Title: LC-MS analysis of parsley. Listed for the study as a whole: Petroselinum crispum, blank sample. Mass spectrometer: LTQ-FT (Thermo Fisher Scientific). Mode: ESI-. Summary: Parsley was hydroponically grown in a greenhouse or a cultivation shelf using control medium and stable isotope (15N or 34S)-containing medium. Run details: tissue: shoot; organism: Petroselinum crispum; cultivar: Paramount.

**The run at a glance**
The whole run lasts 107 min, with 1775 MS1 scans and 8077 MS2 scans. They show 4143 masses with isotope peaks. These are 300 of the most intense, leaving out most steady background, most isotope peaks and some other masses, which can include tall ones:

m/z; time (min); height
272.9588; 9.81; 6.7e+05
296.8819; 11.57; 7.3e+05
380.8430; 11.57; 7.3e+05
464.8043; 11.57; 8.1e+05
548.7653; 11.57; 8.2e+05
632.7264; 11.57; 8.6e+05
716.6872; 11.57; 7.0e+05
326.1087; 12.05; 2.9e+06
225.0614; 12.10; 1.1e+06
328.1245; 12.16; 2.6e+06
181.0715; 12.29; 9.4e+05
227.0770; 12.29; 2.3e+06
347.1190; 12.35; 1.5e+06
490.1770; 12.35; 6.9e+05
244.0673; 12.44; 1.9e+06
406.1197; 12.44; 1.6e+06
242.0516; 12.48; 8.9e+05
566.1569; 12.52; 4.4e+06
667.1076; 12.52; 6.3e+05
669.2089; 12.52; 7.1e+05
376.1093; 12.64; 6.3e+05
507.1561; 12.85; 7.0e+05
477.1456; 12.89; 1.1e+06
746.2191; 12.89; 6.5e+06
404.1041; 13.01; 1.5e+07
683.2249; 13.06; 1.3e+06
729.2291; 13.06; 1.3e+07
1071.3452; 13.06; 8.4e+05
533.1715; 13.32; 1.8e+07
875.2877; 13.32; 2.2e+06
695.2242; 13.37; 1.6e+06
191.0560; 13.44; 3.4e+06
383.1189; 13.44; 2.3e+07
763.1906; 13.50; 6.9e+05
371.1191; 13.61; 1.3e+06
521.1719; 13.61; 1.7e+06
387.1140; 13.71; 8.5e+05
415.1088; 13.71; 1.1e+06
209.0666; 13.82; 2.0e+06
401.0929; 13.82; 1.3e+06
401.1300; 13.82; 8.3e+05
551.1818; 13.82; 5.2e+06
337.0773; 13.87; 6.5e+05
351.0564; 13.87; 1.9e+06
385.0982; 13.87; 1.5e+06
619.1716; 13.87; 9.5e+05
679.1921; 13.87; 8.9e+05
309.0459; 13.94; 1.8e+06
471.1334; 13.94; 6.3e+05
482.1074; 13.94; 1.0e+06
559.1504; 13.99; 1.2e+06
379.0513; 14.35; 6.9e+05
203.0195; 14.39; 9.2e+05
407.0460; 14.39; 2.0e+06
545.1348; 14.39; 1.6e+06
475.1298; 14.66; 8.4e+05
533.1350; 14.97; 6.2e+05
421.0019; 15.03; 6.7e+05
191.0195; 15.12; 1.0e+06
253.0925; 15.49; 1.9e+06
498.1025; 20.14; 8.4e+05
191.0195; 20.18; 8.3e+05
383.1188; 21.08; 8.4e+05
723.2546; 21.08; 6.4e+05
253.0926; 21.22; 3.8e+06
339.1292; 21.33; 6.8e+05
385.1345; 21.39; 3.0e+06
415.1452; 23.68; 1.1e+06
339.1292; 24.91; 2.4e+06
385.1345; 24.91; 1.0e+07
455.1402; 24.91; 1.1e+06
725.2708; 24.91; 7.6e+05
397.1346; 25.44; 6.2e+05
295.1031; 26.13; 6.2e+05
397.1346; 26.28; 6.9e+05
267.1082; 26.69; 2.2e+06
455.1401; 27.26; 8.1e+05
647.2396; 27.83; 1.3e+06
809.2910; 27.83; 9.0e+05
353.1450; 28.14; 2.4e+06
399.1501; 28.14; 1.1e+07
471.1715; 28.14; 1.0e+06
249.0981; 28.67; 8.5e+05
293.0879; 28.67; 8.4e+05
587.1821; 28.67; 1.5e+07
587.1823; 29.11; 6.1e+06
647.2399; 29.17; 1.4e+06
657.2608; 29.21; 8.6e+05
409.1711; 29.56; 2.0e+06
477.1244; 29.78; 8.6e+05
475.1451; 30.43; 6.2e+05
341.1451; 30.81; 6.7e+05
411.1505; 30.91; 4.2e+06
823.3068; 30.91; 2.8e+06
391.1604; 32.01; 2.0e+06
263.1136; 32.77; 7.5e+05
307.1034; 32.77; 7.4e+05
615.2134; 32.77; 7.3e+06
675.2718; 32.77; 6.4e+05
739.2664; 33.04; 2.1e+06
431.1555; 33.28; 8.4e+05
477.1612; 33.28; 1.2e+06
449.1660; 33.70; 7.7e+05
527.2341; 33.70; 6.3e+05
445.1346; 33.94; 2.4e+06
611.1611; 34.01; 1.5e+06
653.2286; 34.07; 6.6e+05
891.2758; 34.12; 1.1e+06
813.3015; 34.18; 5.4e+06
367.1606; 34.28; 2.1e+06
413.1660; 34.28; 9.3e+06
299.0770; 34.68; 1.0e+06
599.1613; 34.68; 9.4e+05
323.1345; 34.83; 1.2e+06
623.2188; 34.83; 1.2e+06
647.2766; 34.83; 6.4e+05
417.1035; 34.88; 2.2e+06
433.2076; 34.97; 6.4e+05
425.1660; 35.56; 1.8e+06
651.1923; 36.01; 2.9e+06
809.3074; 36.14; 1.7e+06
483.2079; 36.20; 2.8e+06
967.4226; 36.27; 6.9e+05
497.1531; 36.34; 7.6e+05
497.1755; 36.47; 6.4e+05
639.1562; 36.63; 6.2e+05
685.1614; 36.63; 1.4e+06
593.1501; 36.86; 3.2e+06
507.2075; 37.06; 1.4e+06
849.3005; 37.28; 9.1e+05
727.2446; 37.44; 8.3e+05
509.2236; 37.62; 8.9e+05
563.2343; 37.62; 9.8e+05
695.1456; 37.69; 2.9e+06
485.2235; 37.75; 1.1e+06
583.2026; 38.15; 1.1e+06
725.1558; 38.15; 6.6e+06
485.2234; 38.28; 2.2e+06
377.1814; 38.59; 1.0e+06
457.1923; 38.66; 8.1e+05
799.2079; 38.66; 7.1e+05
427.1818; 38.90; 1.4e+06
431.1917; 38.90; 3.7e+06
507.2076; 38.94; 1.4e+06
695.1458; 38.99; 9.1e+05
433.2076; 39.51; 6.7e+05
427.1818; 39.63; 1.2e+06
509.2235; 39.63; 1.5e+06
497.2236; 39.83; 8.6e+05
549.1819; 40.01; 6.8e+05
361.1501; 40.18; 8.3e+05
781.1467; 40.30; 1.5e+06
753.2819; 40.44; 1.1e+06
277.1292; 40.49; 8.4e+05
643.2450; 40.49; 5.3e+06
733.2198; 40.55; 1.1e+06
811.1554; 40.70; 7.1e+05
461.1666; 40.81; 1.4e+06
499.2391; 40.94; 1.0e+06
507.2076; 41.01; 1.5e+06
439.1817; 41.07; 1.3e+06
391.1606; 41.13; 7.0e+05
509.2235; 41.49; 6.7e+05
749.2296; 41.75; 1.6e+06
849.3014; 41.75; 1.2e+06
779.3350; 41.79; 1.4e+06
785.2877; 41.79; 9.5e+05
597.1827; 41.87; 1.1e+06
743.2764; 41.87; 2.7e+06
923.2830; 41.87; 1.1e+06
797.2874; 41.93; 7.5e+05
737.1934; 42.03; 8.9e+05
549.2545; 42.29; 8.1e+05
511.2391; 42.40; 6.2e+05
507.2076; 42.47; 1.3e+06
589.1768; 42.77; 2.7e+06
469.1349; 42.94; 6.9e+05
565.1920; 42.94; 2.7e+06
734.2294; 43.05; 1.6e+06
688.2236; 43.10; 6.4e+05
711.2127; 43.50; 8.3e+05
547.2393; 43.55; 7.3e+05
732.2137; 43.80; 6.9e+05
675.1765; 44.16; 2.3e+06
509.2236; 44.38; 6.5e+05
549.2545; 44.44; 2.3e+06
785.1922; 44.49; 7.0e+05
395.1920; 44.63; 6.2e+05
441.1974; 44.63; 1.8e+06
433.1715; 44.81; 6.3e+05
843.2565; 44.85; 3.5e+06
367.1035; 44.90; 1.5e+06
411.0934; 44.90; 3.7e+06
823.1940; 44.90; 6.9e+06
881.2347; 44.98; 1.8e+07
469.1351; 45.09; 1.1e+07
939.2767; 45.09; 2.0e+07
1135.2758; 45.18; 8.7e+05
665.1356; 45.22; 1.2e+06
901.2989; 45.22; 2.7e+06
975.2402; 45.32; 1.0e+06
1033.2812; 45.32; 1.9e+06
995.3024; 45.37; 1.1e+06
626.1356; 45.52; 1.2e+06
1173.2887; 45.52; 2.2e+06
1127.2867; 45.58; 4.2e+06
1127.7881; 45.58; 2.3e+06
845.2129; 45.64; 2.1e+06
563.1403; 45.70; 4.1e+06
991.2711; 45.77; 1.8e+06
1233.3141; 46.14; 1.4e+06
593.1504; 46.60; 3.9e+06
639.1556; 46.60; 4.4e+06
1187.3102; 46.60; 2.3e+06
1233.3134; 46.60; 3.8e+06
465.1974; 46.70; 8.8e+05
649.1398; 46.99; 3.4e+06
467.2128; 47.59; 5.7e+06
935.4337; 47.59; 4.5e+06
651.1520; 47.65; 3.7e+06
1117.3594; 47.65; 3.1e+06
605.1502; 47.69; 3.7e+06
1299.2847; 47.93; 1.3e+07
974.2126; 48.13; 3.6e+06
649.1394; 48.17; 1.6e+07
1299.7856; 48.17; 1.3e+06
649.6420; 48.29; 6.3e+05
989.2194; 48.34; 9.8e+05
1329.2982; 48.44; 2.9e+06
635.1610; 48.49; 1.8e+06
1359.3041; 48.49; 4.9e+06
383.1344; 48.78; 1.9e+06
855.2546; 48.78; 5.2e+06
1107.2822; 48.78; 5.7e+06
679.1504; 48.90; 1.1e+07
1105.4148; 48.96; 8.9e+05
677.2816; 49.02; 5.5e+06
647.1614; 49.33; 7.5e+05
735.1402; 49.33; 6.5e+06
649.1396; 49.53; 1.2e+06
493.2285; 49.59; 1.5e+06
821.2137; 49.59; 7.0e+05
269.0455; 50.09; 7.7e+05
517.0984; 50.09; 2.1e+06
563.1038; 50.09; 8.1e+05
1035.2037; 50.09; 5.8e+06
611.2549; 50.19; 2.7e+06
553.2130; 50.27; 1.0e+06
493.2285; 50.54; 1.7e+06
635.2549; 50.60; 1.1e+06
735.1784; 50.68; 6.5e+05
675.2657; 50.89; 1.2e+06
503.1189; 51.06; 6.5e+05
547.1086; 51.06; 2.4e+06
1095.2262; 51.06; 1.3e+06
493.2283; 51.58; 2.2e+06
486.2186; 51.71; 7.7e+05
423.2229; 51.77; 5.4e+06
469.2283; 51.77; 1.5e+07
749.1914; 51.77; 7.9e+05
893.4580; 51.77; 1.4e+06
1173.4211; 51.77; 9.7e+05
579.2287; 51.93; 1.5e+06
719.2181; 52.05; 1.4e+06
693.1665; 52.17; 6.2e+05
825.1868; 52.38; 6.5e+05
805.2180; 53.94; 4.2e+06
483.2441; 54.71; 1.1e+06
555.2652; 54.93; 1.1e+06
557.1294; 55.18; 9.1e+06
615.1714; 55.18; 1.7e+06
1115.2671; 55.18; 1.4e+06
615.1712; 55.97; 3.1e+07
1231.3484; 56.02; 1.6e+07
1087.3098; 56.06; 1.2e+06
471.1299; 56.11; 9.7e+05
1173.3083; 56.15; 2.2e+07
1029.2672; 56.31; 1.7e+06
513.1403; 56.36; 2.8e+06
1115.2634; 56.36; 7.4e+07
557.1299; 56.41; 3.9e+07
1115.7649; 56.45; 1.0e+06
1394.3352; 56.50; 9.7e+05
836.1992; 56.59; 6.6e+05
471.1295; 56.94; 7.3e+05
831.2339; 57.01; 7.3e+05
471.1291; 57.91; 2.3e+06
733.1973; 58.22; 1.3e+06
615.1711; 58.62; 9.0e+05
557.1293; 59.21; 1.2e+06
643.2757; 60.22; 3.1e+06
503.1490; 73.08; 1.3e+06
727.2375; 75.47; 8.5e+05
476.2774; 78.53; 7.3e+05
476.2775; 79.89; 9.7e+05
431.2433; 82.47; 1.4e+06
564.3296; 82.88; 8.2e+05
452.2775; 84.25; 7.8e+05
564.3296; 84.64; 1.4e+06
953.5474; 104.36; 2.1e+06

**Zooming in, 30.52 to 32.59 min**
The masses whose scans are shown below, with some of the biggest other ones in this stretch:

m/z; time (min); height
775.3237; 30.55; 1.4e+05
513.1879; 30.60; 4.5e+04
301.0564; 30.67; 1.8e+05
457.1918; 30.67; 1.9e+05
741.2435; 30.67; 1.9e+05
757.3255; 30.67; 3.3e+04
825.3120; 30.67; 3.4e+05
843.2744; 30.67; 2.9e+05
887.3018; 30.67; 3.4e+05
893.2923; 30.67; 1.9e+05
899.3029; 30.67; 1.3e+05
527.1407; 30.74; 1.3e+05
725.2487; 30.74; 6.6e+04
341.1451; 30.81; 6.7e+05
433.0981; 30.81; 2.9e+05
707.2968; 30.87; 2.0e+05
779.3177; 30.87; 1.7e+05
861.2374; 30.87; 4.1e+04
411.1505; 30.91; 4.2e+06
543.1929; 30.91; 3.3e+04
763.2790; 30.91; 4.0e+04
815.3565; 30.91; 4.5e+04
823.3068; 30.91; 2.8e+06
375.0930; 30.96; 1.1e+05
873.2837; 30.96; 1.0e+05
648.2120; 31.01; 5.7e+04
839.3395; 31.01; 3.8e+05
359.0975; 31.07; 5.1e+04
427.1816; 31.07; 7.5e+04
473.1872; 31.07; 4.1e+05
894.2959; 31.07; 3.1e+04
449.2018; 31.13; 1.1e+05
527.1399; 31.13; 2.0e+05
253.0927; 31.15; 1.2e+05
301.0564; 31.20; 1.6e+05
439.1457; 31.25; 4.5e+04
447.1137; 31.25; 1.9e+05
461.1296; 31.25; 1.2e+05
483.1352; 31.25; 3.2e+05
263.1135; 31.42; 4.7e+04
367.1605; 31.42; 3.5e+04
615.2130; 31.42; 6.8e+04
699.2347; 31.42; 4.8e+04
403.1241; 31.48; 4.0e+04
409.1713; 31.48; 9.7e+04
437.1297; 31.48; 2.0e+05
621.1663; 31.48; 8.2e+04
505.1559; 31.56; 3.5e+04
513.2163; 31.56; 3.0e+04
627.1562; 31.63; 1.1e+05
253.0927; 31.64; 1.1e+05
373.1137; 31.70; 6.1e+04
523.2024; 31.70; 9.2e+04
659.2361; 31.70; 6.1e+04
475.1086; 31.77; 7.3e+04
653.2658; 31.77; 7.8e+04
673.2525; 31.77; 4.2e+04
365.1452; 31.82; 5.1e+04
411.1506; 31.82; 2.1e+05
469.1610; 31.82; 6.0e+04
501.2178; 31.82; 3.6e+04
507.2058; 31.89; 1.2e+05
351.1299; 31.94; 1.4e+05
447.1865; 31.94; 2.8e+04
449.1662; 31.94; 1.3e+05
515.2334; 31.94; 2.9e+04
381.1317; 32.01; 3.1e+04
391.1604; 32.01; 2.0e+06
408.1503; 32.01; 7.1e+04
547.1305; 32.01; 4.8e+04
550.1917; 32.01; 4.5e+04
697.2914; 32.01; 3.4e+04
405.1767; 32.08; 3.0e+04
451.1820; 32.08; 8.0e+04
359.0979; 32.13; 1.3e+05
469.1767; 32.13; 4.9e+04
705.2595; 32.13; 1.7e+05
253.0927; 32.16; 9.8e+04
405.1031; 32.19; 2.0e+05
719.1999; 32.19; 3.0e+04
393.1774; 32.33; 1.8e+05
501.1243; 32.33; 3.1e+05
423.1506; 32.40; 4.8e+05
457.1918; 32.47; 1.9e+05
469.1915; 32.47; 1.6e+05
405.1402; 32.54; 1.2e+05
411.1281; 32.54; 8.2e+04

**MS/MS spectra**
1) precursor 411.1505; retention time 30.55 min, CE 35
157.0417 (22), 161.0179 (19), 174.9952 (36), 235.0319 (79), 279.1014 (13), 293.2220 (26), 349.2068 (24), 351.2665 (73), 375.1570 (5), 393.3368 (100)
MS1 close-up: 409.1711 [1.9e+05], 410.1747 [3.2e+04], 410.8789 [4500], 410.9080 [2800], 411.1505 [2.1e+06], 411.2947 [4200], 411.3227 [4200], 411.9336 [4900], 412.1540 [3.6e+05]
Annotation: The ion is C16H27O12-. A better scan would help confirm this. Much of the strong signal is not assigned to this ion.

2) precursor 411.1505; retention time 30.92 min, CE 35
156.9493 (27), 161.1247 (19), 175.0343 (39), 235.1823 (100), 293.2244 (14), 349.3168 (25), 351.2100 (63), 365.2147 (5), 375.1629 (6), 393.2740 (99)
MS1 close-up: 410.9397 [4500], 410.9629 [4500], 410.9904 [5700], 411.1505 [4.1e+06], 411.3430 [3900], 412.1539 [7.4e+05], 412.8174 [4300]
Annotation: The ion is C16H27O12-. A better scan would help confirm this. Much of the strong signal is not assigned to this ion.

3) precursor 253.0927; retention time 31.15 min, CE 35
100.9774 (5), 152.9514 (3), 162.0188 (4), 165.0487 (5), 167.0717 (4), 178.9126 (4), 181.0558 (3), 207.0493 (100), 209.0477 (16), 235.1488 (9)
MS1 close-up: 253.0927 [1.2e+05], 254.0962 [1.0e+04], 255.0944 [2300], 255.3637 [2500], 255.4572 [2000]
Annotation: Tentative composition C9H17O8-.

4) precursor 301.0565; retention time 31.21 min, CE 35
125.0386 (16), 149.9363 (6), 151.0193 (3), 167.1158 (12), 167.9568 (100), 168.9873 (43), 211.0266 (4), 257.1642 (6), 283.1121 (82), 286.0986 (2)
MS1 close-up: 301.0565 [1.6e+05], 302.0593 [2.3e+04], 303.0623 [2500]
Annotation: Reads as inorganic or metal-containing ion. A better scan would help confirm this. (p = 0.78)

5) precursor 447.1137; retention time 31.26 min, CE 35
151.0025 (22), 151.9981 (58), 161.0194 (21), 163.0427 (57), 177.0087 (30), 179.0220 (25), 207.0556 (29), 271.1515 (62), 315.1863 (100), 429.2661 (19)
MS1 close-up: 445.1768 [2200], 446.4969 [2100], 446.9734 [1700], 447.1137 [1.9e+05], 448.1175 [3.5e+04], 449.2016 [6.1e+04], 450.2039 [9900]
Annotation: The ion is C18H23O13-. A better scan would help confirm this. Much of the strong signal is not assigned to this ion.

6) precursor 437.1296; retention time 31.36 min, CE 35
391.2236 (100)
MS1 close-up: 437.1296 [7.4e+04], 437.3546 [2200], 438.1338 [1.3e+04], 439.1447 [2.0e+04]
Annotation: Tentative composition C17H25O13-. A better scan would help confirm this. Much of the strong signal is not assigned to this ion.

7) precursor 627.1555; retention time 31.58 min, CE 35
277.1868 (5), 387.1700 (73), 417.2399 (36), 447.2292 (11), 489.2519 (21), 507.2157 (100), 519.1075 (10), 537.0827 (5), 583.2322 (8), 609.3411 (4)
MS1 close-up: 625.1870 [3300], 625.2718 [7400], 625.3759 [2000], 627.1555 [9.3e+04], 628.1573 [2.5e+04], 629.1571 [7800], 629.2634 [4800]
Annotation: Tentative composition C27H31O17-. A better scan would help confirm this. Much of the strong signal is not assigned to this ion.

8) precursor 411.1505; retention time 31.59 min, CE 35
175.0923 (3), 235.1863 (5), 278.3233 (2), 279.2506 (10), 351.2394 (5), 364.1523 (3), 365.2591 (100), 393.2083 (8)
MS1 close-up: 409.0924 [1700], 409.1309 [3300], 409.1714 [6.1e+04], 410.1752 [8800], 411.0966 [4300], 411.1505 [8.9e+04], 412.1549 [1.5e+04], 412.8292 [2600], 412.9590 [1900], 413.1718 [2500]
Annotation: The ion is C16H27O12-. A better scan would help confirm this. Much of the strong signal is not assigned to this ion.

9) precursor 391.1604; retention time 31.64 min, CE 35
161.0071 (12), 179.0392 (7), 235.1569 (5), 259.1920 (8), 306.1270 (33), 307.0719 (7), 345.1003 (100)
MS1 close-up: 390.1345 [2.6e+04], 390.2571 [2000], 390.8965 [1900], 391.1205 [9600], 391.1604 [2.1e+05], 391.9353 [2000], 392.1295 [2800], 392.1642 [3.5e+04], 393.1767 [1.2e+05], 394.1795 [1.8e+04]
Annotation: Tentative composition C17H27O10-. A better scan would help confirm this. Much of the strong signal is not assigned to this ion.

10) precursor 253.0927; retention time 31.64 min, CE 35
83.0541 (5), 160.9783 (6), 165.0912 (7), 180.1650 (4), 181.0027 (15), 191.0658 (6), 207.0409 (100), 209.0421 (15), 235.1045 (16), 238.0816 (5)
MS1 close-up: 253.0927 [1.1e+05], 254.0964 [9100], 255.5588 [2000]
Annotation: Tentative composition C9H17O8-. A better scan would help confirm this. Much of the strong signal is not assigned to this ion.

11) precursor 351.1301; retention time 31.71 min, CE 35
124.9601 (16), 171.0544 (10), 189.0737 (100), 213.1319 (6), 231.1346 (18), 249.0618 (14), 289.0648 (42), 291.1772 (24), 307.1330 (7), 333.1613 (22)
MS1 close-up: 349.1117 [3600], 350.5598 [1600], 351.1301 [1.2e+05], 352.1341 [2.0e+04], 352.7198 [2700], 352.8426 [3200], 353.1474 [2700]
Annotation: Tentative composition C14H23O10-. A better scan would help confirm this. Much of the strong signal is not assigned to this ion.

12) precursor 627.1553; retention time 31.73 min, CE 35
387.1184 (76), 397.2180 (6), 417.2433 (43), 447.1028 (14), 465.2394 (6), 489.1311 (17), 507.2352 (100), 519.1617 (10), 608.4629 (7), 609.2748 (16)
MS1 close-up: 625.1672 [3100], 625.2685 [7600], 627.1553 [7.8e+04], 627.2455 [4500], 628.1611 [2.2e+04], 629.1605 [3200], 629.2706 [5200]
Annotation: Tentative composition C27H31O17-. A better scan would help confirm this. Much of the strong signal is not assigned to this ion.

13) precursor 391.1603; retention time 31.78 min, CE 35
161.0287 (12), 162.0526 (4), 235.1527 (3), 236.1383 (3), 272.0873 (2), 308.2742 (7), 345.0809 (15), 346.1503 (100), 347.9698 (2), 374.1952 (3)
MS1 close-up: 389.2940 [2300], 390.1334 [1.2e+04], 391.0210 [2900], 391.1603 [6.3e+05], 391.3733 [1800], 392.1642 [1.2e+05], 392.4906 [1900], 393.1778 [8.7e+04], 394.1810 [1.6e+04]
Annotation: Tentative composition C17H27O10-. A better scan would help confirm this. Much of the strong signal is not assigned to this ion.

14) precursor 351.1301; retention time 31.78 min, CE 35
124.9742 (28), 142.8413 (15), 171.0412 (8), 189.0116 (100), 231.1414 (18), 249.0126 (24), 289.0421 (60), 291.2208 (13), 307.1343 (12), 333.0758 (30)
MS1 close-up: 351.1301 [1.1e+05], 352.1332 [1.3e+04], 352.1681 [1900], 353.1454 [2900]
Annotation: Tentative composition C14H23O10-. A better scan would help confirm this. Much of the strong signal is not assigned to this ion.

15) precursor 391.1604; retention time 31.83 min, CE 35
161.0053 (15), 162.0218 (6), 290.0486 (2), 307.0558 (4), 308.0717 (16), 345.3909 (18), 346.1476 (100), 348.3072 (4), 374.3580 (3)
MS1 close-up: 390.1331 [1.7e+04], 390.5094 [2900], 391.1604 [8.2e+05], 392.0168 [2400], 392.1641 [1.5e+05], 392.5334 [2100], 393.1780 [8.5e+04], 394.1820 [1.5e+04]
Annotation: Tentative composition C17H27O10-. A better scan would help confirm this. Much of the strong signal is not assigned to this ion.

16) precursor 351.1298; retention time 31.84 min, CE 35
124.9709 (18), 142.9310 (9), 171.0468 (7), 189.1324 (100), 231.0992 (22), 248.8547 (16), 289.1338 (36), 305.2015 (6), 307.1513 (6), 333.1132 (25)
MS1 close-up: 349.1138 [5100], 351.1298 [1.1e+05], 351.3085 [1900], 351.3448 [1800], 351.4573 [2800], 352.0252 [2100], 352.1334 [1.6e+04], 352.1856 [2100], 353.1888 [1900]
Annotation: Tentative composition C14H23O10-. A better scan would help confirm this. Much of the strong signal is not assigned to this ion.

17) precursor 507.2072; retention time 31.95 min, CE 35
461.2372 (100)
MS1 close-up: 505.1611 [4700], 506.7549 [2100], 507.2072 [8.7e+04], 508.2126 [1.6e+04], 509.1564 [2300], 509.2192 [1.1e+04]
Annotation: Tentative composition C22H35O13-. Another ion of the same compound would help confirm this. Much of the strong signal is not assigned to this ion.

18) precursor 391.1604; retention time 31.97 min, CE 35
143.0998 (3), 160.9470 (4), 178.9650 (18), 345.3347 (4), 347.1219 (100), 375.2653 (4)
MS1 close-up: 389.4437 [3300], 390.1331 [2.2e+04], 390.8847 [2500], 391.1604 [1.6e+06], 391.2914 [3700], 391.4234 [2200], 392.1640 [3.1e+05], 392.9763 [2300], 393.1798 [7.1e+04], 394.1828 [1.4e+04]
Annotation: Tentative composition C17H27O10-. A better scan would help confirm this. Much of the strong signal is not assigned to this ion.

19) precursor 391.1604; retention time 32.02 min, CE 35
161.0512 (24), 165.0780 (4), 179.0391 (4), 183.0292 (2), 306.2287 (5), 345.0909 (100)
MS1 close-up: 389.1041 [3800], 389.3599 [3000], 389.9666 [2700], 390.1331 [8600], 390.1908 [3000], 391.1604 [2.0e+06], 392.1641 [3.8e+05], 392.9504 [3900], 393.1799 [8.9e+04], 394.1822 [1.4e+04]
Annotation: Tentative composition C17H27O10-. A better scan would help confirm this. Much of the strong signal is not assigned to this ion.

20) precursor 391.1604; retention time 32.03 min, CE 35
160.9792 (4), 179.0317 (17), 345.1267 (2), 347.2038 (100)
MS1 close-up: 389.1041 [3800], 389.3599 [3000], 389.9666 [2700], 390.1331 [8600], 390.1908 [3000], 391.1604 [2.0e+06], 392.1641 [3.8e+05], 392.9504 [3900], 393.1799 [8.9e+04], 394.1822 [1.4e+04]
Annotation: Tentative composition C17H27O10-. A better scan would help confirm this. Much of the strong signal is not assigned to this ion.

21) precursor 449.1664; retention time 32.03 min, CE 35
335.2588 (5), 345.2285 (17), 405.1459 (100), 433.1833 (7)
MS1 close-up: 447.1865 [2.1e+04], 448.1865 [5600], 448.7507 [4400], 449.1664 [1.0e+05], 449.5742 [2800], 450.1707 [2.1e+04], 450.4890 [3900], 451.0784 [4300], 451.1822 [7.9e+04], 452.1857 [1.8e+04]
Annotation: Tentative composition C19H29O12-. Much of the strong signal is not assigned to this ion.

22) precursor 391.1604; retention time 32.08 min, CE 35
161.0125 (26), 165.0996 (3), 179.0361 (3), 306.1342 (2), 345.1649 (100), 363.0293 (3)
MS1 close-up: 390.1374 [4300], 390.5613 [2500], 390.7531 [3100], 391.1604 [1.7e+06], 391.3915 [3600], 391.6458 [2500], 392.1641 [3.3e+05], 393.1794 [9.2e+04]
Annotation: Tentative composition C17H27O10-. A better scan would help confirm this. Much of the strong signal is not assigned to this ion.

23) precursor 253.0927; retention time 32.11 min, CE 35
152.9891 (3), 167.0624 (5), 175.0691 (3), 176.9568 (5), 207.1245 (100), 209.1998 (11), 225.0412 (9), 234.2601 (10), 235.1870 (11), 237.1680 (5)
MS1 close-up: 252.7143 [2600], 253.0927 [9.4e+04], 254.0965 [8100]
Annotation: Tentative composition C9H17O8-. A better scan would help confirm this. Much of the strong signal is not assigned to this ion.

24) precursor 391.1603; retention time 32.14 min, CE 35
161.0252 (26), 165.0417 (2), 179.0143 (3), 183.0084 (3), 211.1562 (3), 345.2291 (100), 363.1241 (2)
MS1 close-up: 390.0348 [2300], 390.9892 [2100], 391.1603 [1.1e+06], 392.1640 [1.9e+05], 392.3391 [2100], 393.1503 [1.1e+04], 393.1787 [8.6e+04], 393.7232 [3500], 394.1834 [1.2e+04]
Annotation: Tentative composition C17H27O10-. A better scan would help confirm this. Much of the strong signal is not assigned to this ion.

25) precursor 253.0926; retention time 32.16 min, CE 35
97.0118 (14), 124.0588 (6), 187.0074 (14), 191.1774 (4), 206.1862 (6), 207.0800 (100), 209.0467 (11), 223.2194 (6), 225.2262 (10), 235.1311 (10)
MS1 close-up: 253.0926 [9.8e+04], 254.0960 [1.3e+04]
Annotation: Tentative composition C9H17O8-. A better scan would help confirm this. Much of the strong signal is not assigned to this ion.

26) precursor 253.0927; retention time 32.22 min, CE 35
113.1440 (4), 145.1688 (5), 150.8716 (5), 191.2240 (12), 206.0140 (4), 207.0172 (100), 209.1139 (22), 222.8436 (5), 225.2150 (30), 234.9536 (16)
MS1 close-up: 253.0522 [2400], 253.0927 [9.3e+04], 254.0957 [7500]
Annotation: Tentative composition C9H17O8-. A better scan would help confirm this. Much of the strong signal is not assigned to this ion.

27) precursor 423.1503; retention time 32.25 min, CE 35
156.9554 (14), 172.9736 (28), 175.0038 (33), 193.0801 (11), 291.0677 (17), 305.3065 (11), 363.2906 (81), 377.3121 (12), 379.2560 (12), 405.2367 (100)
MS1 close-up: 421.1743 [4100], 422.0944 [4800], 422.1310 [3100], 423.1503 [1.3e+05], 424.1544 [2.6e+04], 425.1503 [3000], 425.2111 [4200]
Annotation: The ion is C17H27O12-. A better scan would help confirm this. Much of the strong signal is not assigned to this ion.

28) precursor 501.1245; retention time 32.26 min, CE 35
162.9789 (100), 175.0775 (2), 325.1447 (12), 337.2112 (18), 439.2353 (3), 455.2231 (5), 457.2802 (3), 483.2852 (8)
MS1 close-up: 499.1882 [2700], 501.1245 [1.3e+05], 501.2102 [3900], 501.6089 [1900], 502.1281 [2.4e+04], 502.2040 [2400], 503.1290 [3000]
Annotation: The ion is C21H25O14-. A better scan would help confirm this. Much of the strong signal is not assigned to this ion.

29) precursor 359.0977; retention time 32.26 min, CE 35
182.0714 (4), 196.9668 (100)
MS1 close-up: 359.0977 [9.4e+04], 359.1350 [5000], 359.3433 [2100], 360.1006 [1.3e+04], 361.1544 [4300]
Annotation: The ion is C15H19O10-. A better scan would help confirm this. Much of the strong signal is not assigned to this ion.

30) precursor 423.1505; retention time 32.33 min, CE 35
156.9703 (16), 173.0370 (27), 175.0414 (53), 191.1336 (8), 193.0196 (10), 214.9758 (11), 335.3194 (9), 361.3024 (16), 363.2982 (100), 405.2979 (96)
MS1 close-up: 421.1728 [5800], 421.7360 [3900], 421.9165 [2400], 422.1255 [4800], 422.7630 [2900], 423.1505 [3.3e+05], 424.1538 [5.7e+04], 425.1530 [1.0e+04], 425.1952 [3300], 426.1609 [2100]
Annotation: The ion is C17H27O12-. A better scan would help confirm this. Much of the strong signal is not assigned to this ion.

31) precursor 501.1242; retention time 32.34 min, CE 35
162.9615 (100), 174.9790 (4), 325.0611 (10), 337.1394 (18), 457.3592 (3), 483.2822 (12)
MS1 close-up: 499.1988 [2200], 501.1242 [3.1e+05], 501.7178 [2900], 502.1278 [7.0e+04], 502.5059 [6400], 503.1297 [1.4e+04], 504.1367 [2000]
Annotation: The ion is C21H25O14-. A better scan would help confirm this. Much of the strong signal is not assigned to this ion.

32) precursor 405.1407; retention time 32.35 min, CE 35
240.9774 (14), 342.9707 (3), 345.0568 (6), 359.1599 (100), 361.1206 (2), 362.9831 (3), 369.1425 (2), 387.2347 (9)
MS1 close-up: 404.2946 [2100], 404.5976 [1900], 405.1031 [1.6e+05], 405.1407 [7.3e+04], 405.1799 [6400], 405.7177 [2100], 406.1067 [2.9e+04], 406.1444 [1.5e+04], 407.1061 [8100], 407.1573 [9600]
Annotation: Tentative composition C17H25O11-. Another ion of the same compound would help confirm this. Much of the strong signal is not assigned to this ion. The spectrum may be mixed.

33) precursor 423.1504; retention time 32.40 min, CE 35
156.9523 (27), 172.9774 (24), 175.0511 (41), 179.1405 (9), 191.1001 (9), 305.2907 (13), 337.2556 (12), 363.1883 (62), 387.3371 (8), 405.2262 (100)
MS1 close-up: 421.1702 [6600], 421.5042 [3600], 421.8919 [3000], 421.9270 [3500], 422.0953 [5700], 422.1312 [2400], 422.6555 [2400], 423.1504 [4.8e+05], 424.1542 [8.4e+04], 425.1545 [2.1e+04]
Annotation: The ion is C17H27O12-. A better scan would help confirm this. Much of the strong signal is not assigned to this ion.

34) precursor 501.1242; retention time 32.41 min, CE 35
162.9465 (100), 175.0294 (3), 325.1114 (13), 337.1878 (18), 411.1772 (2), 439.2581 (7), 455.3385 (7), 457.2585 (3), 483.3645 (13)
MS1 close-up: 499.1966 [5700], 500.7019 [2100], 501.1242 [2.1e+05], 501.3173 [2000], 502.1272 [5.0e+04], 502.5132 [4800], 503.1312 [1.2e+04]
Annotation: The ion is C21H25O14-. A better scan would help confirm this. Much of the strong signal is not assigned to this ion.

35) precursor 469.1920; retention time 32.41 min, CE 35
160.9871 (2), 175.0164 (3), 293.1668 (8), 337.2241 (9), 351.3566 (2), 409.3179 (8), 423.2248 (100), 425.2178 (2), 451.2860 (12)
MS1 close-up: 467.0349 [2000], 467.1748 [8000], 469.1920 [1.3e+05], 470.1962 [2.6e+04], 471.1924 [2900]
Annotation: The ion is C19H33O13-. A better scan would help confirm this. Much of the strong signal is not assigned to this ion.

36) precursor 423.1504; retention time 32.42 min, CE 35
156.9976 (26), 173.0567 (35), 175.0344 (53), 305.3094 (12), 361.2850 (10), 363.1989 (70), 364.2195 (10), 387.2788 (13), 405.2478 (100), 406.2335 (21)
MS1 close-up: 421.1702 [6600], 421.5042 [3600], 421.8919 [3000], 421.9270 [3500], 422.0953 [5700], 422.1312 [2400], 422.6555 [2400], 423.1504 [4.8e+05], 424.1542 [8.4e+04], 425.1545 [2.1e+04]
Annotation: The ion is C17H27O12-. A better scan would help confirm this. Much of the strong signal is not assigned to this ion.

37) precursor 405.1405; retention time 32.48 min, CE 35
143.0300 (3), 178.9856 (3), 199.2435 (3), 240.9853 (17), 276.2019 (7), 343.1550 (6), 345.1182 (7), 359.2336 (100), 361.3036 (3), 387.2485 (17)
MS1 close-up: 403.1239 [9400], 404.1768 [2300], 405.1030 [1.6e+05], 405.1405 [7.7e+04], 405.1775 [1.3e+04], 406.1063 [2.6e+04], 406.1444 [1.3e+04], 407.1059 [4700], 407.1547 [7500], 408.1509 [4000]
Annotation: Tentative composition C17H25O11-. Another ion of the same compound would help confirm this. Much of the strong signal is not assigned to this ion. The spectrum may be mixed.

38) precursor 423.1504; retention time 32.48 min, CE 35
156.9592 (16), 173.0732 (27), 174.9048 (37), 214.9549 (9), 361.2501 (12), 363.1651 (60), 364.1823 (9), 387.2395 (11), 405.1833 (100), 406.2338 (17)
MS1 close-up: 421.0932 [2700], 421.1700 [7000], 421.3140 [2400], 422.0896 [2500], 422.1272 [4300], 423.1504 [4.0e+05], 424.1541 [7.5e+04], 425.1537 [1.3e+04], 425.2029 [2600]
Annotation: The ion is C17H27O12-. A better scan would help confirm this. Much of the strong signal is not assigned to this ion.

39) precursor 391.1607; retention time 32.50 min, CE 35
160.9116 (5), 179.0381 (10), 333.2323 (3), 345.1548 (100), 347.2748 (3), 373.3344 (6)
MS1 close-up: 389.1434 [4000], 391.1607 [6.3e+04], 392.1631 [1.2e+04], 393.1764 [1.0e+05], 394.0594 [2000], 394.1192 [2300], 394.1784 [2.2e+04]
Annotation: Tentative composition C17H27O10-. (p = 0.85).
Peaks:
- 345.1548 = C16H25O8- loss of CH2O2

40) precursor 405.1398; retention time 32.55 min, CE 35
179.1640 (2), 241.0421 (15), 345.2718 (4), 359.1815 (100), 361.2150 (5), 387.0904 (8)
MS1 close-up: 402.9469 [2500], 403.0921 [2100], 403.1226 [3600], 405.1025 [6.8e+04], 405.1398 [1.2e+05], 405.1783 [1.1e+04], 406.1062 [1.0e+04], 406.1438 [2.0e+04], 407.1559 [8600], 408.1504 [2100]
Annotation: Tentative composition C17H25O11-. A better scan would help confirm this. Much of the strong signal is not assigned to this ion.

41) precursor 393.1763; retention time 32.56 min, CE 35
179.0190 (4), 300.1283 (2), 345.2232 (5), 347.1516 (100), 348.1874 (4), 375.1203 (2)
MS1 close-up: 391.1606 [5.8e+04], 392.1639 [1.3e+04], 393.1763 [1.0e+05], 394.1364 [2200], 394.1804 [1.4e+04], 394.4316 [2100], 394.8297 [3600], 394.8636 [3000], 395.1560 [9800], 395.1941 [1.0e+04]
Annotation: The ion is C17H29O10-. A better scan would help confirm this. Much of the strong signal is not assigned to this ion.

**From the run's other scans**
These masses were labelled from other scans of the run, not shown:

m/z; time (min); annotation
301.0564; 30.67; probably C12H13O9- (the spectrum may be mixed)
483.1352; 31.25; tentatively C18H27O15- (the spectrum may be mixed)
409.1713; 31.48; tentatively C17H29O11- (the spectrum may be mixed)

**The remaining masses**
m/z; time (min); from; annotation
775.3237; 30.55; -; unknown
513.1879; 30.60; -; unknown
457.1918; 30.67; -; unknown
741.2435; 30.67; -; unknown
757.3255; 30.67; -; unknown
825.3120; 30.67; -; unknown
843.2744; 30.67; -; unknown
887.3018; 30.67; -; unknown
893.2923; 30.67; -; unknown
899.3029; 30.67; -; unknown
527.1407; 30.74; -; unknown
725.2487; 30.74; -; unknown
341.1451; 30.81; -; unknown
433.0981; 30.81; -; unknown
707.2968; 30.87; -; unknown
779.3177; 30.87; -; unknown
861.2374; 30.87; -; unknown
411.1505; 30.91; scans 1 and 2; probably C16H27O12- (the spectrum may be mixed)
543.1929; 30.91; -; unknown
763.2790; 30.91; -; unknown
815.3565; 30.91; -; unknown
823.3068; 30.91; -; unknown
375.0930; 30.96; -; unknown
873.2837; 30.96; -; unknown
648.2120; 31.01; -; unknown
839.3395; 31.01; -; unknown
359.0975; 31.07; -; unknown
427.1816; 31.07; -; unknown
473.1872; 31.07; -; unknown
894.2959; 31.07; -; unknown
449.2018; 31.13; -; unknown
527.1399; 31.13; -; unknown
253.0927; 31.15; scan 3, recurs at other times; tentatively C9H17O8- (perhaps background, or a peak's tail)
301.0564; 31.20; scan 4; probably an inorganic or metal-containing ion
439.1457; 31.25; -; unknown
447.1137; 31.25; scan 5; probably C18H23O13- (the spectrum may be mixed)
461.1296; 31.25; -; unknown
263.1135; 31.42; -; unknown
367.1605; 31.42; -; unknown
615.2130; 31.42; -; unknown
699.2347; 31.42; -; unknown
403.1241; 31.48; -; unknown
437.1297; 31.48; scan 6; tentatively C17H25O13- (the spectrum may be mixed)
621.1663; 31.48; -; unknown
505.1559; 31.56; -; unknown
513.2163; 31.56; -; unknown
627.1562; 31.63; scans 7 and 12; tentatively C27H31O17- (the spectrum may be mixed)
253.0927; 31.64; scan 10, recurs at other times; tentatively C9H17O8- (the spectrum may be mixed) (perhaps background, or a peak's tail)
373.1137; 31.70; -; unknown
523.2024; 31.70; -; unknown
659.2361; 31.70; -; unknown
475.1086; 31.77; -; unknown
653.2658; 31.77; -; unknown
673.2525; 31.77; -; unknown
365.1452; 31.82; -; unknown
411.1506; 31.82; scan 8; probably C16H27O12- (the spectrum may be mixed)
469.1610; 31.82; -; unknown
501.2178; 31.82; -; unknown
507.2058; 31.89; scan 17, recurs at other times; tentatively C22H35O13- (the spectrum may be mixed) (perhaps background, or a peak's tail)
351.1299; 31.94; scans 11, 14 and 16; tentatively C14H23O10- (the spectrum may be mixed)
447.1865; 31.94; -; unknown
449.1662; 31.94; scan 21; tentatively C19H29O12- (the spectrum may be mixed)
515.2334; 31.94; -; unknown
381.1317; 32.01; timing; probably [M+Cl]- of the molecule that gives 391.1604 (tentatively C16H26O8)
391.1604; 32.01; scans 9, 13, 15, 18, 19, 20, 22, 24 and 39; tentatively C17H27O10- (the spectrum may be mixed), which with 381.1317 and 408.1503 fits [M+HCOO]- of C16H26O8
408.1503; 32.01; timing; probably [M+NO3]- of the molecule that gives 391.1604 (tentatively C16H26O8)
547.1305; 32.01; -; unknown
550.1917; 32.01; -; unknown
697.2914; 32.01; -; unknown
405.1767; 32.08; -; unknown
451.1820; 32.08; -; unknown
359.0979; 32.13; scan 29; probably C15H19O10- (the spectrum may be mixed)
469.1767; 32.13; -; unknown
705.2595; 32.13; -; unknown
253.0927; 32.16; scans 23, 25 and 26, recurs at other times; tentatively C9H17O8- (the spectrum may be mixed) (perhaps background, or a peak's tail)
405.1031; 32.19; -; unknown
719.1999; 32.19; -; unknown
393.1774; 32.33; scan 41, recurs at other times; probably C17H29O10- (the spectrum may be mixed) (perhaps background, or a peak's tail)
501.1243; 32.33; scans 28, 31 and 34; probably C21H25O14- (the spectrum may be mixed)
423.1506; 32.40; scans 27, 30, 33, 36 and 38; probably C17H27O12- (the spectrum may be mixed)
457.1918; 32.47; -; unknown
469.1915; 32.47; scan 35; probably C19H33O13- (the spectrum may be mixed)
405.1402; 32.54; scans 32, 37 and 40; tentatively C17H25O11- (the spectrum may be mixed)
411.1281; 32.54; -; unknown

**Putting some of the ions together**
- At 32.01 min, 3 masses probably come from one molecule, C16H26O8: 391.1604 [M+HCOO]-, 381.1317 [M+Cl]- and 408.1503 [M+NO3]-.